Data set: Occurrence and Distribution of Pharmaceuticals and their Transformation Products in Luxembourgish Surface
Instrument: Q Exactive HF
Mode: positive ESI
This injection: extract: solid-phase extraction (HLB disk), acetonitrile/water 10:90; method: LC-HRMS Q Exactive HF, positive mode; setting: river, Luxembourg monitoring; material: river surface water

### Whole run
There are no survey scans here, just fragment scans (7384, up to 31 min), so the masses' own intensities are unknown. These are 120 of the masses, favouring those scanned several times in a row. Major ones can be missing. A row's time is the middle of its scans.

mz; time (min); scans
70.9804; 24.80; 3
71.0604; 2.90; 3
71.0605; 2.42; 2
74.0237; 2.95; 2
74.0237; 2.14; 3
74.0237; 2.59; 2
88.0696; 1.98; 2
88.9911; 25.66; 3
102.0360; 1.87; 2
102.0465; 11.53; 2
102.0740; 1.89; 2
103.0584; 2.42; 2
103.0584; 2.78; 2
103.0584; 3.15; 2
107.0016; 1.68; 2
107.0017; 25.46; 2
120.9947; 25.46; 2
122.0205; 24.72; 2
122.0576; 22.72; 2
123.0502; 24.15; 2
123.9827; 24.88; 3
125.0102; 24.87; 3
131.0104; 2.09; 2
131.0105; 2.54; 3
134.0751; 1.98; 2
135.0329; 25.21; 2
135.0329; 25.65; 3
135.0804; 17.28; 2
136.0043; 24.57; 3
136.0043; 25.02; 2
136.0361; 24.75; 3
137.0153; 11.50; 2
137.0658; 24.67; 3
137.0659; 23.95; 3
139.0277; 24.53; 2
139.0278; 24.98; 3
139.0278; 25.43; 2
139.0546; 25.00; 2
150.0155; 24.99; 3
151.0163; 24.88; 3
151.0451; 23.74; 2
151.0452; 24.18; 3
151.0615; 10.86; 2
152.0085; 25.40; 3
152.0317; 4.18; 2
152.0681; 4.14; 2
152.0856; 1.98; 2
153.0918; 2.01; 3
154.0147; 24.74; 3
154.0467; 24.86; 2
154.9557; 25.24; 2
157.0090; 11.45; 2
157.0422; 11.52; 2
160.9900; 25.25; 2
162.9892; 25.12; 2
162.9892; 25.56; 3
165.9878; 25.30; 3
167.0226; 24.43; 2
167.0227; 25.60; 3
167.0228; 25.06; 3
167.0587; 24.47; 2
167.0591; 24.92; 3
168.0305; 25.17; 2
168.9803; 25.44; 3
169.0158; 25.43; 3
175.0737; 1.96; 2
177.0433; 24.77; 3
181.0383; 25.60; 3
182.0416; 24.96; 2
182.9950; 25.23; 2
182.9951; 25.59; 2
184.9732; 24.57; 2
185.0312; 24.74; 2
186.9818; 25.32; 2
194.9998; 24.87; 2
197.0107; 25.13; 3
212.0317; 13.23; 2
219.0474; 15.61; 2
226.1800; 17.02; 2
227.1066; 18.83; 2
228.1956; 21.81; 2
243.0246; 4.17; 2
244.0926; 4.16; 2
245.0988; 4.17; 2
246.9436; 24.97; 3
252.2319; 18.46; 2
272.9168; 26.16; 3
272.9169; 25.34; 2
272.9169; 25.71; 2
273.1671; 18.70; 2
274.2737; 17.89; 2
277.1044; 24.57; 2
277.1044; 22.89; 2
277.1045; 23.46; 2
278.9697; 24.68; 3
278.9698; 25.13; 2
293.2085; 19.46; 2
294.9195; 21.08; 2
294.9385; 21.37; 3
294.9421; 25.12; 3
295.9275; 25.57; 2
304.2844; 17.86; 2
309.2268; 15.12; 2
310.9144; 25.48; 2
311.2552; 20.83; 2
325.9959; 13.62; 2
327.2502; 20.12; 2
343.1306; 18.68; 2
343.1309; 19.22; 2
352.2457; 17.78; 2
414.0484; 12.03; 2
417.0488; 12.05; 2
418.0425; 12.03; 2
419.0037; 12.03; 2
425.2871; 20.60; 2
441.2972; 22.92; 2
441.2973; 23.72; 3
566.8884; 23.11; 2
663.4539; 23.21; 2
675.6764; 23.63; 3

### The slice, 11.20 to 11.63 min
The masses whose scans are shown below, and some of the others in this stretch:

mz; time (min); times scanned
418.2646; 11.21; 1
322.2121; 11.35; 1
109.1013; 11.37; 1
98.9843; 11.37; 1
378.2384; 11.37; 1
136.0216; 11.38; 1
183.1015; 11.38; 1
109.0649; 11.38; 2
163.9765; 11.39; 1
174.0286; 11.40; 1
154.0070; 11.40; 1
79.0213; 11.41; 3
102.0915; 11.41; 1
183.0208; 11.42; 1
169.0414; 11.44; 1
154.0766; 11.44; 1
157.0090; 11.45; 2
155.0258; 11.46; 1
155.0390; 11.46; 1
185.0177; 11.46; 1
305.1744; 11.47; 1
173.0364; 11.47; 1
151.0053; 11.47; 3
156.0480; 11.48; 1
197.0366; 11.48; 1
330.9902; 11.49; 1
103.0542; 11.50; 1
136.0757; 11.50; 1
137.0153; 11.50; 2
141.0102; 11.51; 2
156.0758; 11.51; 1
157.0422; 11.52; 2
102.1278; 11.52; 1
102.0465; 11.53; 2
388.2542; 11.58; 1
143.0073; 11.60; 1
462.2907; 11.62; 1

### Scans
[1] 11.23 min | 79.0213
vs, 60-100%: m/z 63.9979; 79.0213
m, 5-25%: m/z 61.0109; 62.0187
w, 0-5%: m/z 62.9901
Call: [M+H]+ of C2H6OS: Dimethyl sulfoxide, C[S+](C)[O-]. Confidence 0.90.
Ranked candidates for C2H6OS [M+H]+:
- 0.90 Dimethyl sulfoxide, C[S+](C)[O-]
- 0.10 none of these
Peak assignments:
- 61.0109 C2H5S+
- 79.0213 C2H7OS+ (precursor)

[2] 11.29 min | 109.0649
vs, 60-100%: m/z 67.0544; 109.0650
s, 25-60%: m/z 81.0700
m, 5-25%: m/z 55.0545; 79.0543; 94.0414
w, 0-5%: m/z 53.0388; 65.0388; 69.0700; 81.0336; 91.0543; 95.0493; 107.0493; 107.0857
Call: Ion formula C7H9O+; adduct and structure open. Confidence 1.00.
Peak assignments:
- 53.0388 C4H5+
- 55.0545 C4H7+
- 67.0544 C5H7+
- 79.0543 C6H7+
- 81.0700 C6H9+
- 91.0543 C7H7+
- 94.0414 C6H6O+•
- 95.0493 C6H7O+
- 109.0650 C7H9O+ (precursor)

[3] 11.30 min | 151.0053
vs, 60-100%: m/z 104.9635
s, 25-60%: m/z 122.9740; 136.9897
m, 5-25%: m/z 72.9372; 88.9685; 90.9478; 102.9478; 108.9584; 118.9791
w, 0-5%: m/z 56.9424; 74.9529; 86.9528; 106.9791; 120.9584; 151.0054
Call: Likely inorganic or metal-containing ion. Confidence 0.80.

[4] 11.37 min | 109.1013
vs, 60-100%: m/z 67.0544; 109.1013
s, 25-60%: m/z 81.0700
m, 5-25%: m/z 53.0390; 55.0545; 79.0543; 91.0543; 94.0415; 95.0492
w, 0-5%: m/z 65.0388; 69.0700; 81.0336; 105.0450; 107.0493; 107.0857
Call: Ion formula C8H13+; adduct and structure open. Confidence 1.00.
Peak assignments:
- 53.0390 C4H5+
- 55.0545 C4H7+
- 67.0544 C5H7+
- 79.0543 C6H7+
- 81.0700 C6H9+
- 109.1013 C8H13+ (precursor)

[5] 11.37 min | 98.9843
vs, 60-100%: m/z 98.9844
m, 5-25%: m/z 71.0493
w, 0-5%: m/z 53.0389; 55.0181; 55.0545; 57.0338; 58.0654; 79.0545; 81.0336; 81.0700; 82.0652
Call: Formula: undetermined. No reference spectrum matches.

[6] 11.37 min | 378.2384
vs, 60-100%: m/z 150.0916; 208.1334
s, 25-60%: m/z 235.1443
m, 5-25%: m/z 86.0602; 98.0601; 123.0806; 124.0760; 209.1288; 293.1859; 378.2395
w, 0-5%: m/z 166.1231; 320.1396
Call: Formula candidates: C20H32N3O4+, score 0.55. If right, neutral C20H31N3O4, [M+H]+. Under C20H32N3O4+: fragments: 293.1859 C16H25N2O3+, 235.1443 C13H19N2O2+, 209.1288 C11H17N2O2+, 208.1334 C12H18NO2+, 150.0916 C9H12NO+, 124.0760 C7H10NO+, 123.0806 C8H11O+, 98.0601 C5H8NO+, 86.0602 C4H8NO+. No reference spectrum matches.

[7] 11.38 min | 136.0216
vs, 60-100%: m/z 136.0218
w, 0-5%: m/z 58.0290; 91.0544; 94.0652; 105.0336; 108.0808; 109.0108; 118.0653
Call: Ion formula probably C7H6NS+.

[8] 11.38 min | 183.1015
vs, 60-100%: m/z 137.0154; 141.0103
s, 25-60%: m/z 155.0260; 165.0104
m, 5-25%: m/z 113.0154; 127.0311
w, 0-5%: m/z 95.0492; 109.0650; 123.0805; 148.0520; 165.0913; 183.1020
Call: Ion C10H15O3+, likely [M+H]+ of C10H14O3; structure open. Some main peaks are unassigned, so the spectrum may be mixed.

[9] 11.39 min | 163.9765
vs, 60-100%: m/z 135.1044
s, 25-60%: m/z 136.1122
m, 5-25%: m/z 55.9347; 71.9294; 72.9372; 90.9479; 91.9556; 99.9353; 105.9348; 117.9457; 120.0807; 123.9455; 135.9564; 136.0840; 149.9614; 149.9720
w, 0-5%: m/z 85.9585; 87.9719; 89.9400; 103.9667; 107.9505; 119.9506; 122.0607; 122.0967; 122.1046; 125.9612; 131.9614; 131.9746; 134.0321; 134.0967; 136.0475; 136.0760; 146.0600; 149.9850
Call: Likely inorganic or metal-containing ion. A better scan would help confirm this. Confidence 0.78.

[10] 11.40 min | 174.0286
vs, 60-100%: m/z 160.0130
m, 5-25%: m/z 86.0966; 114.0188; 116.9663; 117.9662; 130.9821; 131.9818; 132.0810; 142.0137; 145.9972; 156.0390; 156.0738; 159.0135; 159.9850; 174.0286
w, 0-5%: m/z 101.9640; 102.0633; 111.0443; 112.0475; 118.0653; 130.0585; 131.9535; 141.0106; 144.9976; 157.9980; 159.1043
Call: Losses from the precursor: C2H4 to 145.9972. Small ions: 142.0137 C5H4NO4+, 114.0188 C4H4NO3+. Formula: undetermined. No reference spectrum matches.

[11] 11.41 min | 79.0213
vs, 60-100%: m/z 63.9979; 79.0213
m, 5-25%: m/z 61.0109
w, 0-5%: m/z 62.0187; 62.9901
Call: [M+H]+ of C2H6OS: Dimethyl sulfoxide, C[S+](C)[O-]. Confidence 0.90.
Ranked candidates for C2H6OS [M+H]+:
- 0.90 Dimethyl sulfoxide, C[S+](C)[O-]
- 0.10 none of these
Peak assignments:
- 61.0109 C2H5S+
- 79.0213 C2H7OS+ (precursor)

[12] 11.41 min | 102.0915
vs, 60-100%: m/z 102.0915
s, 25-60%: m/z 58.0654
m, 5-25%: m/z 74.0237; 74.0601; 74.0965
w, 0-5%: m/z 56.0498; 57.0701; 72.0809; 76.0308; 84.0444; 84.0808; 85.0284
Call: Ion formula C5H12NO+; adduct and structure open. Confidence 1.00.
Peak assignments:
- 56.0498 C3H6N+
- 57.0701 C4H9+
- 58.0654 C3H8N+
- 72.0809 C4H10N+
- 74.0601 C3H8NO+
- 74.0965 C4H12N+
- 84.0808 C5H10N+
- 102.0915 C5H12NO+ (precursor)

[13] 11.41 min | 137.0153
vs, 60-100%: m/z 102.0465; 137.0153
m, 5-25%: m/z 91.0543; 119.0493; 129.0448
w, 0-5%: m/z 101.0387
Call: Ion formula probably C8H6Cl+. Confidence 0.50.
Peak assignments:
- 102.0465 C8H6+•
- 137.0153 C8H6Cl+ (precursor)

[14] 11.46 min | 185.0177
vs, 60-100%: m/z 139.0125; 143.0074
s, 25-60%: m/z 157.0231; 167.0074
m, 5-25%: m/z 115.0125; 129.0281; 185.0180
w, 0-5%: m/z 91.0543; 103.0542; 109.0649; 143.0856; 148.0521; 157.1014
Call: Ion formula probably C9H8ClO2+. What was isolated is the M+2 isotope of that ion.

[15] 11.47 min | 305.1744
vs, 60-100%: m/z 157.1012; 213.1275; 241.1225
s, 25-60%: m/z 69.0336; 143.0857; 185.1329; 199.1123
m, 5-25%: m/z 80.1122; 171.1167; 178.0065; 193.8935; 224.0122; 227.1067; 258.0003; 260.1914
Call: Ion formula C18H25O4+; adduct and structure open. Confidence 0.99.
Peak assignments:
- 69.0336 C4H5O+
- 143.0857 C11H11+
- 157.1012 C12H13+
- 171.1167 C13H15+
- 185.1329 C14H17+
- 199.1123 C14H15O+
- 213.1275 C15H17O+
- 227.1067 C15H15O2+
- 241.1225 C16H17O2+

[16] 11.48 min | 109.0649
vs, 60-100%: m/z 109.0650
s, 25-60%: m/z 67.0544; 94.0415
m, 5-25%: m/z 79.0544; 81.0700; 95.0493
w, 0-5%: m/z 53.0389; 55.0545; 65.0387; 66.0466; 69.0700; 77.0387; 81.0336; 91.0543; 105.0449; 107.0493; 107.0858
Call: Ion C7H9O+, likely [M+H]+ of C7H8O; structure open. Confidence 0.99.
Peak assignments:
- 53.0389 C4H5+
- 55.0545 C4H7+
- 65.0387 C5H5+
- 67.0544 C5H7+
- 79.0544 C6H7+
- 81.0700 C6H9+
- 91.0543 C7H7+
- 94.0415 C6H6O+•
- 95.0493 C6H7O+
- 109.0650 C7H9O+ (precursor)

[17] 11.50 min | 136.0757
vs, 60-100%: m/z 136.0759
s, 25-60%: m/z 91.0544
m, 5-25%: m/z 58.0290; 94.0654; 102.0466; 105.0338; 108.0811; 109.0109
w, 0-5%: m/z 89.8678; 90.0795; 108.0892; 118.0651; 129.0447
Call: Ion formula C8H10NO+; adduct and structure open. Confidence 0.99.
Peak assignments:
- 58.0290 C2H4NO+
- 91.0544 C7H7+
- 94.0654 C6H8N+
- 102.0466 C8H6+•
- 105.0338 C7H5O+
- 108.0811 C7H10N+
- 118.0651 C8H8N+
- 136.0759 C8H10NO+ (precursor)

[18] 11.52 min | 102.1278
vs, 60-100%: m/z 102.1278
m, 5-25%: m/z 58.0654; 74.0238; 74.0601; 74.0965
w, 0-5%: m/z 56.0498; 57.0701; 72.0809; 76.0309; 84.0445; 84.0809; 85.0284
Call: Ion C6H16N+, likely [M+H]+ of C6H15N; structure open. Confidence 0.98. Class: Organonitrogen compounds.
Ranked candidates for C6H15N [M+H]+:
- 0.57 Triethylamine, CCN(CC)CC
- 0.04 hexylamine, CCCCCCN
- 0.39 none of these
Peak assignments:
- 57.0701 C4H9+
- 58.0654 C3H8N+
- 72.0809 C4H10N+
- 74.0965 C4H12N+
- 102.1278 C6H16N+ (precursor)

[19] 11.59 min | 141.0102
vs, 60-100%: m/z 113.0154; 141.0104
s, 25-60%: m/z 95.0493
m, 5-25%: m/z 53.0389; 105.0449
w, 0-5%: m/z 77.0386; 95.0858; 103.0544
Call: Ion C7H6ClO+, likely [M+H]+ of C7H5ClO; structure open. Confidence 0.98. Class: Benzene and substituted derivatives.
Ranked candidates for C7H5ClO [M+H]+:
- 0.41 4-Chlorobenzaldehyde, O=Cc1ccc(Cl)cc1
- 0.13 2-Chlorobenzaldehyde, O=Cc1ccccc1Cl
- 0.10 3-chlorobenzaldehyde, O=Cc1cccc(Cl)c1
- 0.36 none of these
Peak assignments:
- 53.0389 C4H5+
- 77.0386 C6H5+
- 113.0154 C6H6Cl+
- 141.0104 C7H6ClO+ (precursor)

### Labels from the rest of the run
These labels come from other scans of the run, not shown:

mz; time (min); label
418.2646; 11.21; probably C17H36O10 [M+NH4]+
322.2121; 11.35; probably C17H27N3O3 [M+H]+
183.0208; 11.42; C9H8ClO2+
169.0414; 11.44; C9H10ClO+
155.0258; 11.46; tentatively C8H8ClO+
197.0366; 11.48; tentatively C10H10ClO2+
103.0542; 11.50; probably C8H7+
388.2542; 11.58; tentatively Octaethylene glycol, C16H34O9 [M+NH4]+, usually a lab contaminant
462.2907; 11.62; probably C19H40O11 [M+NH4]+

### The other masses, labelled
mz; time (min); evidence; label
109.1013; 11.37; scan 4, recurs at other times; C8H13+ (perhaps background, or a peak's tail)
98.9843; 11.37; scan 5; unassigned
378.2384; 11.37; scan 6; unassigned
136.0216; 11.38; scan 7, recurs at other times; tentatively C7H6NS+ (perhaps background, or a peak's tail)
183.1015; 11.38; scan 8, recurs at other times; probably C10H14O3 [M+H]+ (the spectrum may be mixed) (perhaps background, or a peak's tail)
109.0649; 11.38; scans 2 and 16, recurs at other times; probably C7H8O [M+H]+ (perhaps background, or a peak's tail)
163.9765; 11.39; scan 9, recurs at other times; probably an inorganic or metal-containing ion (perhaps background, or a peak's tail)
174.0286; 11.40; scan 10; unassigned
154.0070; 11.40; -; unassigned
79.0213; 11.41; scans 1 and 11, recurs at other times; Dimethyl sulfoxide, C2H6OS [M+H]+, usually a lab contaminant (perhaps background, or a peak's tail)
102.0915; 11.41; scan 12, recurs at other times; C5H12NO+ (perhaps background, or a peak's tail)
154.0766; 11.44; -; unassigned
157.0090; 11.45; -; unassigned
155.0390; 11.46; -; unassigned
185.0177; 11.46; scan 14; perhaps an isotope peak of C9H8ClO2+
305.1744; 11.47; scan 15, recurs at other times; C18H25O4+ (perhaps background, or a peak's tail)
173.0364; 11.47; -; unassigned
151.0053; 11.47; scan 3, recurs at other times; probably an inorganic or metal-containing ion (perhaps background, or a peak's tail)
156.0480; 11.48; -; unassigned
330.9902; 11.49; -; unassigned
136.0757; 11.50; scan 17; C8H10NO+
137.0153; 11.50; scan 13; tentatively C8H6Cl+
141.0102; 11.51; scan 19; probably C7H5ClO [M+H]+
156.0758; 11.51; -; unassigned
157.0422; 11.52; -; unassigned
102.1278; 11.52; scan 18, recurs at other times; probably C6H15N [M+H]+ (perhaps background, or a peak's tail)
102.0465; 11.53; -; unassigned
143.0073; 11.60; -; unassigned